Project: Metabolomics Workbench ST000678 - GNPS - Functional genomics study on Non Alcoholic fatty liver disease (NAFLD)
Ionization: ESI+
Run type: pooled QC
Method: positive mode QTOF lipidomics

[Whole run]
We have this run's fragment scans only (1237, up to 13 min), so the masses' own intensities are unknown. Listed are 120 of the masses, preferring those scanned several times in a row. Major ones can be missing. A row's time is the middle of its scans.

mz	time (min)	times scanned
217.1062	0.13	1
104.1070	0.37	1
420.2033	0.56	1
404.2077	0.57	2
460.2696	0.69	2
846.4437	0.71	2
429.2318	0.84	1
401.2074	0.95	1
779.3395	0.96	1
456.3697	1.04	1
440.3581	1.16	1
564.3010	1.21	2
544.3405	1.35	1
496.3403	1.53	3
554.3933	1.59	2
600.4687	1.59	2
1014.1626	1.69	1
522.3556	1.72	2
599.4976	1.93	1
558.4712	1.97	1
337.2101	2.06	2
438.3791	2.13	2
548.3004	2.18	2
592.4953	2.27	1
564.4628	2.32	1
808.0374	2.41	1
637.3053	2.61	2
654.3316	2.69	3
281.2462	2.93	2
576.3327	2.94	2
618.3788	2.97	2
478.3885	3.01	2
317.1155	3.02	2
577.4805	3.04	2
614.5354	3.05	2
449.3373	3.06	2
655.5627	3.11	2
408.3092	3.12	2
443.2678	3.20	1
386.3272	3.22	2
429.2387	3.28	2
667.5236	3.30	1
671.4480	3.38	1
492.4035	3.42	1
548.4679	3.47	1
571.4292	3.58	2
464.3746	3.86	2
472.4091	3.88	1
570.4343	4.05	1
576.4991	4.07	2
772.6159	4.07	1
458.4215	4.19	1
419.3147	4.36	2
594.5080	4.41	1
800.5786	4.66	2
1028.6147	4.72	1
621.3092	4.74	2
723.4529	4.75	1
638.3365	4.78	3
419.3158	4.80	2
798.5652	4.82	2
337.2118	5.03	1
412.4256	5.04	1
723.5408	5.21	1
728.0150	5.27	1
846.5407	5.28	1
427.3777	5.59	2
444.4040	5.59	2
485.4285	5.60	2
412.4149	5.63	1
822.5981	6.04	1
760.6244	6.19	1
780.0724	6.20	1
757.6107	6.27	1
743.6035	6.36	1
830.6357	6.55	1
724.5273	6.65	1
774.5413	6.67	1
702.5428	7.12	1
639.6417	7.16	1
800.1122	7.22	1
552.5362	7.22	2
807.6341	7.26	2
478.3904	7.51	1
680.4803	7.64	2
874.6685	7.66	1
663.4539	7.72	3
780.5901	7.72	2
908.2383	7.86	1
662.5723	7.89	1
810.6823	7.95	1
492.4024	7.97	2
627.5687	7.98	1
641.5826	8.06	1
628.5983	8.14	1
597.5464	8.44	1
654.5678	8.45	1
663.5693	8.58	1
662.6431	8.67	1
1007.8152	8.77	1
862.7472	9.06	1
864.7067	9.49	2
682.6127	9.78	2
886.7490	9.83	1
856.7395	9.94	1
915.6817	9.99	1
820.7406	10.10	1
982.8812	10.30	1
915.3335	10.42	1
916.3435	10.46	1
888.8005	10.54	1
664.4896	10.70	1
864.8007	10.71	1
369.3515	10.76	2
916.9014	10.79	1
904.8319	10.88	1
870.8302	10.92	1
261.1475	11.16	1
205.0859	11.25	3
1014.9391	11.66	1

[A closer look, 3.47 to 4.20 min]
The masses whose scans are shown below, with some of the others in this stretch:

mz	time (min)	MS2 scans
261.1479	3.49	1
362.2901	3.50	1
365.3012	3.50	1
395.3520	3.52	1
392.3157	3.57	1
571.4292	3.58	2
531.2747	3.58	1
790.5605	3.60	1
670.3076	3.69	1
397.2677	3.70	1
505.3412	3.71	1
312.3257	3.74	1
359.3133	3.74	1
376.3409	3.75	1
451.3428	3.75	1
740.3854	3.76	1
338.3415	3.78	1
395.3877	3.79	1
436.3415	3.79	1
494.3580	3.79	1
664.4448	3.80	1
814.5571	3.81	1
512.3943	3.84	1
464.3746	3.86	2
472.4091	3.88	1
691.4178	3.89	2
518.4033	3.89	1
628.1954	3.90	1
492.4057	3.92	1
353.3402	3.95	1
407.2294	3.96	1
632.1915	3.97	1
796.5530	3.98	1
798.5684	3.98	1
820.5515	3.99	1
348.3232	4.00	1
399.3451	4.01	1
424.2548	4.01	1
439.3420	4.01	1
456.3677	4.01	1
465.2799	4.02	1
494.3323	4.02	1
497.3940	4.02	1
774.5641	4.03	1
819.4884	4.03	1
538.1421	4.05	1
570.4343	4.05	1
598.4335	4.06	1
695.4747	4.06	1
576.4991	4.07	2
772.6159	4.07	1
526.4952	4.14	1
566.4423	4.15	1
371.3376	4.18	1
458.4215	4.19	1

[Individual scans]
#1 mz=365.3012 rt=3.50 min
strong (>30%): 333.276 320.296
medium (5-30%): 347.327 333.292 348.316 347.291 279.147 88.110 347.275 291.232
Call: Neutral losses: H2O to 347.291, CH4O to 333.276. No formula scored well. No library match.

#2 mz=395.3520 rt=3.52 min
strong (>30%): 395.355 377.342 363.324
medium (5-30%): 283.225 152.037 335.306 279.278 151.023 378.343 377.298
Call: Best ion formula, uncertain: C25H47O3+.

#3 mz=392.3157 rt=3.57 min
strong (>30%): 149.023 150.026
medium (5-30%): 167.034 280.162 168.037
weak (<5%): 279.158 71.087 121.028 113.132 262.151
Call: Best ion formula, uncertain: C24H42NO3+. The call may need more than this one scan.
Peak formulas, by exact mass:
149.023 C8H5O3+

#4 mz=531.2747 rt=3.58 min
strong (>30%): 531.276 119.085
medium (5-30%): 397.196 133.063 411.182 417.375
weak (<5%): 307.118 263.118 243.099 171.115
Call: Best ion formula, uncertain: C33H39O6+. This ion alone may not settle the call.
Peak formulas, by exact mass:
119.085 C9H11+
307.118 C16H19O6+
397.196 C31H25+
411.182 C24H27O6+
531.276 C33H39O6+ precursor

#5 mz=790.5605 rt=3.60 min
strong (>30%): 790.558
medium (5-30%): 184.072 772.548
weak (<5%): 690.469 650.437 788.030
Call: Best ion formula, uncertain: C42H81NO10P+. Likely class: Glycerophospholipids.
Peak formulas, by exact mass:
650.437 C33H65NO9P+
690.469 C36H69NO9P+
772.548 C42H79NO9P+ (H2O lost)
790.558 C42H81NO10P+ precursor

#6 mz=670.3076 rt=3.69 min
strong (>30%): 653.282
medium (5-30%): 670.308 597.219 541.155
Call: Neutral losses: NH3 to 653.282. Tentative formulas, best first: C32H48NO14+, score 0.64. If right, neutral C32H44O14, [M+NH4]+. If C32H48NO14+: peaks explained: 653.282 C32H45O14+, 597.219 C28H37O14+, 541.155 C24H29O14+. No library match.

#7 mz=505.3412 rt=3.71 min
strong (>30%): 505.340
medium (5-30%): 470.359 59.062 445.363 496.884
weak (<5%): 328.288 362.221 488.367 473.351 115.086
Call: By mass alone: 115.086 C5H11N2O+. No formula scored well. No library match.

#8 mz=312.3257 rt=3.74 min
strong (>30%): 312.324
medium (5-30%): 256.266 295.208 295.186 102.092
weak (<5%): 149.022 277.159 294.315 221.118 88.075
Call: C20H42NO+; most likely C20H41NO as [M+H]+. No structure assigned.

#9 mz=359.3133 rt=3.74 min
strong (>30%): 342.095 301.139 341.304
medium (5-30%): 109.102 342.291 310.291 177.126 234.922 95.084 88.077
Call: Ion formula C21H43O4+; adduct and structure open. This scan alone may not settle the call.

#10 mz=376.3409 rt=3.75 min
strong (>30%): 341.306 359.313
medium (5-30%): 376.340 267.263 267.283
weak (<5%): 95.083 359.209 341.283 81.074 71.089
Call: C21H46NO4+; most likely C21H42O4 as [M+NH4]+. No structure assigned.
Peak formulas, by exact mass:
341.306 C21H41O3+ (H2O + NH3 lost)
359.313 C21H43O4+ (NH3 lost)
376.340 C21H46NO4+ precursor

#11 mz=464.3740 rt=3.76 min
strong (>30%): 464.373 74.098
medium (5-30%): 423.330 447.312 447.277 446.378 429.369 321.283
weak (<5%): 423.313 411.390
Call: Best ion formula, uncertain: C28H50NO4+. This scan alone may not settle the call.

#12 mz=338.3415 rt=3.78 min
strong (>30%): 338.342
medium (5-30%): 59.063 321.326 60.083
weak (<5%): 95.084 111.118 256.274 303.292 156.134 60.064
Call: Ion formula C22H44NO+; adduct and structure open. This scan alone may not settle the call.

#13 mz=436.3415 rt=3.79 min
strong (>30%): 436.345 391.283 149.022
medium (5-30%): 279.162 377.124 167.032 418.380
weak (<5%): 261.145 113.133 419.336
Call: Best ion formula, uncertain: C26H46NO4+. This ion alone may not settle the call.

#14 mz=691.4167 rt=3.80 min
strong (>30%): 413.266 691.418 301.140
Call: Best ion formula, uncertain: C40H60NaO8+. This scan alone may not settle the call.
Peak formulas, by exact mass:
301.140 C16H22NaO4+
413.266 C24H38NaO4+
691.418 C40H60NaO8+ precursor

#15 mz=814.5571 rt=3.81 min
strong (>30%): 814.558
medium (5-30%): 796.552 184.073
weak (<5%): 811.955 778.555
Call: C44H81NO10P+; most likely C44H80NO10P as [M+H]+. No structure assigned. Likely class: Glycerophospholipids.
Peak formulas, by exact mass:
184.073 C5H15NO4P+
796.552 C44H79NO9P+ (H2O lost)
814.558 C44H81NO10P+ precursor

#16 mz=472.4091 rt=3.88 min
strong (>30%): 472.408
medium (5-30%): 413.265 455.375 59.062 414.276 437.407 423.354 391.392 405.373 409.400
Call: No formula scored well. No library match.

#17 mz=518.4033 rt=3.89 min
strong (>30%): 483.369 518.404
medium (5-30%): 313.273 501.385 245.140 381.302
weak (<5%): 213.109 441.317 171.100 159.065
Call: Best ion formula, uncertain: C28H56NO7+.
Peak formulas, by exact mass:
245.140 C12H21O5+
313.273 C19H37O3+
483.369 C28H51O6+ (H2O + NH3 lost)
518.404 C28H56NO7+ precursor

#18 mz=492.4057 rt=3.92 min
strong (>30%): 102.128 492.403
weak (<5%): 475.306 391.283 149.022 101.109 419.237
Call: Best ion formula, uncertain: C30H54NO4+.

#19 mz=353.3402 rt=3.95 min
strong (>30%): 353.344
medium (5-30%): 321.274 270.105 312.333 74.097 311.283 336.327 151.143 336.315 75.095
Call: Neutral losses: NH3 to 336.315. By mass alone: 74.097 C4H12N+. No formula scored well. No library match.

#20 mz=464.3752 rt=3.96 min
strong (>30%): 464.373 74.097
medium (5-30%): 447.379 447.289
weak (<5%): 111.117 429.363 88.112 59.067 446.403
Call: By mass alone: 111.117 C8H15+, 74.097 C4H12N+. Tentative formulas, best first: C28H50NO4+, score 0.18. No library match.

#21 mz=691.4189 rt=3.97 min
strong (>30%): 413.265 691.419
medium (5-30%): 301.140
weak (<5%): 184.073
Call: Best ion formula, uncertain: C40H60NaO8+. This scan alone may not settle the call.
Peak formulas, by exact mass:
301.140 C16H22NaO4+
413.265 C24H38NaO4+
691.419 C40H60NaO8+ precursor

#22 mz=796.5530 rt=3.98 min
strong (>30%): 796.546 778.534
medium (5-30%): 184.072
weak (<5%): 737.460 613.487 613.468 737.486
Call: C44H79NO9P+; most likely C44H78NO9P as [M+H]+. No structure assigned. Likely class: Glycerophospholipids.
Peak formulas, by exact mass:
778.534 C44H77NO8P+ (H2O lost)
796.546 C44H79NO9P+ precursor

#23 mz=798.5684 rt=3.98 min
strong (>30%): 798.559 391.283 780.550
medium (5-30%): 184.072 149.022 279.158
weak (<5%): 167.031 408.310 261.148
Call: Best ion formula, uncertain: C44H81NO9P+. This scan alone may not settle the call.
Peak formulas, by exact mass:
149.022 C8H5O3+
279.158 C16H23O4+
391.283 C24H39O4+
780.550 C44H79NO8P+ (H2O lost)
798.559 C44H81NO9P+ precursor

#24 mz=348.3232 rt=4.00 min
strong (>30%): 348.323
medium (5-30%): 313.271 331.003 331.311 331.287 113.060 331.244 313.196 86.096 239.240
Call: By mass alone: 113.060 C6H9O2+, 86.096 C5H12N+. Often a marker: 86.096 (leucine or isoleucine immonium); isomers are possible. No formula scored well. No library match.

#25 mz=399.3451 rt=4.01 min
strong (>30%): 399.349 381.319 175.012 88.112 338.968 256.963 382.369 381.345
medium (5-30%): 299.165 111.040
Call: Ion formula C24H47O4+; adduct and structure open. This scan alone may not settle the call. Much of the strong signal is not assigned to this ion.

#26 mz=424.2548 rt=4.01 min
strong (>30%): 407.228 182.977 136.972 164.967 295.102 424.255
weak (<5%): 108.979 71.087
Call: C20H42NO4S2+; most likely C20H38O4S2 as [M+NH4]+. No structure assigned.
Possible structures for C20H38O4S2 [M+NH4]+ (probability):
CCCCC(CC)COC(=O)CSSCC(=O)OCC(CC)CCCC, p=29%
CC(C)CCCCCOC(=O)CSSCC(=O)OCCCCCC(C)C, p=14%
octyl 2-[(2-octoxy-2-oxoethyl)disulfanyl]acetate, CCCCCCCCOC(=O)CSSCC(=O)OCCCCCCCC, p=7%
CCCCC(C)CCOC(=O)CSSCC(=O)OCCC(C)CCCC, p=4%
CC(C)CCC(C)COC(=O)CSSCC(=O)OCC(C)CCC(C)C, p=3%
none of these, p=43%
Peak formulas, by exact mass:
136.972 C3H5O2S2+
164.967 C4H5O3S2+
182.977 C4H7O4S2+
295.102 C12H23O4S2+
407.228 C20H39O4S2+ (NH3 lost)
424.255 C20H42NO4S2+ precursor

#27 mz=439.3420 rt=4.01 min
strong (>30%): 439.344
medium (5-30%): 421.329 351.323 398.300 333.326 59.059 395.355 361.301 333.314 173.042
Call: Best ion formula, uncertain: C26H47O5+. This ion alone may not settle the call.

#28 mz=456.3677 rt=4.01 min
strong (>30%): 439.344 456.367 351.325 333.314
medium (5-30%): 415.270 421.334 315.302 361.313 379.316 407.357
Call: C26H50NO5+; most likely C26H46O5 as [M+NH4]+. No structure assigned. This scan alone may not settle the call.
Possible structures for C26H46O5 [M+NH4]+ (probability):
CCCCCCCCCCCCCCCCCC=C1CC(CO)(COC(C)=O)OC1=O, p=37%
none of these, p=63%
Peak formulas, by exact mass:
333.314 C23H41O+
351.325 C23H43O2+
421.334 C26H45O4+ (H2O + NH3 lost)
439.344 C26H47O5+ (NH3 lost)
456.367 C26H50NO5+ precursor

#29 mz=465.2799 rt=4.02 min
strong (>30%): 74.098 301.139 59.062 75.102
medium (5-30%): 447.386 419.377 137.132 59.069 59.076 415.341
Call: Best ion formula, uncertain: C22H45N2O4S2+. This ion alone may not settle the call.

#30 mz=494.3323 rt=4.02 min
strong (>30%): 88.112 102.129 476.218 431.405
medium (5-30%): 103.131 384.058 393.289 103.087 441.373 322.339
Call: By mass alone: 103.087 C4H11N2O+, 102.129 C6H16N+, 88.112 C5H14N+. No formula scored well. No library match.

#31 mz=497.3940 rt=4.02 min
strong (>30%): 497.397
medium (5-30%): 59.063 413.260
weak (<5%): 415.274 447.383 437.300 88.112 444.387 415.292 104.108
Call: By mass alone: 104.108 C5H14NO+, 88.112 C5H14N+. No formula scored well. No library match.

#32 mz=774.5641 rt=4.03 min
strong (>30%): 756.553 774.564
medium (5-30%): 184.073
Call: Likely the lipid PC 34:2;O (C42H80NO9P, [M+H]+).
Peak formulas, by exact mass:
184.073 C5H15NO4P+
756.553 C42H79NO8P+ (H2O lost)
774.564 C42H81NO9P+ precursor

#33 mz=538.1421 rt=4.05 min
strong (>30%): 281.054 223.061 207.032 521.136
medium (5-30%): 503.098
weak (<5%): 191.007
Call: Reads as siloxane background ion.

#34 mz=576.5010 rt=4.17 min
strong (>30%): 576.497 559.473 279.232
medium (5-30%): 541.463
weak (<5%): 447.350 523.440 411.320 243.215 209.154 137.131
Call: C36H66NO4+; most likely C36H62O4 as [M+NH4]+. No structure assigned.
Peak formulas, by exact mass:
279.232 C18H31O2+
541.463 C36H61O3+ (H2O + NH3 lost)
559.473 C36H63O4+ (NH3 lost)
576.497 C36H66NO4+ precursor

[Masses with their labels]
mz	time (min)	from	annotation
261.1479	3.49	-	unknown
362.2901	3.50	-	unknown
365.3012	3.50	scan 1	unknown
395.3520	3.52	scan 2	tentatively C25H47O3+
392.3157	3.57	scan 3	tentatively C24H42NO3+
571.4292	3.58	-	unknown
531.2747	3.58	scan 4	tentatively C33H39O6+
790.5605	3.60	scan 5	tentatively C42H81NO10P+
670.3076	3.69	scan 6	unknown
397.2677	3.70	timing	probably [M+K]+ of the molecule that gives 376.3409 (C21H42O4)
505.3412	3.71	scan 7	unknown
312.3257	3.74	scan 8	probably C20H41NO [M+H]+
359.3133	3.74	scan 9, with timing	probably [M+H]+ of the molecule that gives 376.3409 (C21H42O4)
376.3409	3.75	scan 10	probably C21H42O4 [M+NH4]+
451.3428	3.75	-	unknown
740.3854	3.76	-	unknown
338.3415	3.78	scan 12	probably C22H44NO+
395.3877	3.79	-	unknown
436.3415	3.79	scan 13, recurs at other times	tentatively C26H46NO4+ (perhaps background, or a peak's tail)
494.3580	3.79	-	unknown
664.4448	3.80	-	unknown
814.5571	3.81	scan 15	probably C44H80NO10P [M+H]+
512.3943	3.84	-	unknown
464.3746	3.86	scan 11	tentatively C28H50NO4+
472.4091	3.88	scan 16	unknown
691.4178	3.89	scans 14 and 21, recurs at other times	tentatively C40H60NaO8+ (perhaps background, or a peak's tail)
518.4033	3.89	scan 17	tentatively C28H56NO7+
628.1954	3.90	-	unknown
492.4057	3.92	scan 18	tentatively C30H54NO4+
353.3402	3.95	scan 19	unknown
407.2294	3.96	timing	probably [M+H]+ of the molecule that gives 424.2548 (C20H38O4S2)
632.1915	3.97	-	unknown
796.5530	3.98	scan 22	probably C44H78NO9P [M+H]+
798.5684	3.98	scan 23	tentatively C44H81NO9P+
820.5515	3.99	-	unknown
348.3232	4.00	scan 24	unknown
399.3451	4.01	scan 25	probably C24H47O4+ (the spectrum may be mixed)
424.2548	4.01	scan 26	probably C20H38O4S2 [M+NH4]+
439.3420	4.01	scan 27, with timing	probably [M+H]+ of the molecule that gives 456.3677 (C26H46O5)
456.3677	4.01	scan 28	probably C26H46O5 [M+NH4]+
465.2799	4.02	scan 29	tentatively C22H45N2O4S2+
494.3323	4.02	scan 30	unknown
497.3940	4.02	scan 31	unknown
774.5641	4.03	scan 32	likely PC 34:2;O, C42H80NO9P [M+H]+
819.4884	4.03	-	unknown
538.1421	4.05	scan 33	probably a siloxane background ion
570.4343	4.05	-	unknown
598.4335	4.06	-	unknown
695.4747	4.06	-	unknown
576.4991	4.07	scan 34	probably C36H62O4 [M+NH4]+
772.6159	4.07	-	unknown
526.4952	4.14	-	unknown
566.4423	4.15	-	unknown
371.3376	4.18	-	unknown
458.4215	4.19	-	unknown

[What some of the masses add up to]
- At 3.75 min, 3 masses probably come from one molecule, C21H42O4: 376.3409 [M+NH4]+, 359.3133 [M+H]+ and 397.2677 [M+K]+.
- At 4.01 min, 2 masses probably come from one molecule, C20H38O4S2: 424.2548 [M+NH4]+ and 407.2294 [M+H]+.
- At 4.01 min, 2 masses probably come from one molecule, C26H46O5: 456.3677 [M+NH4]+ and 439.3420 [M+H]+.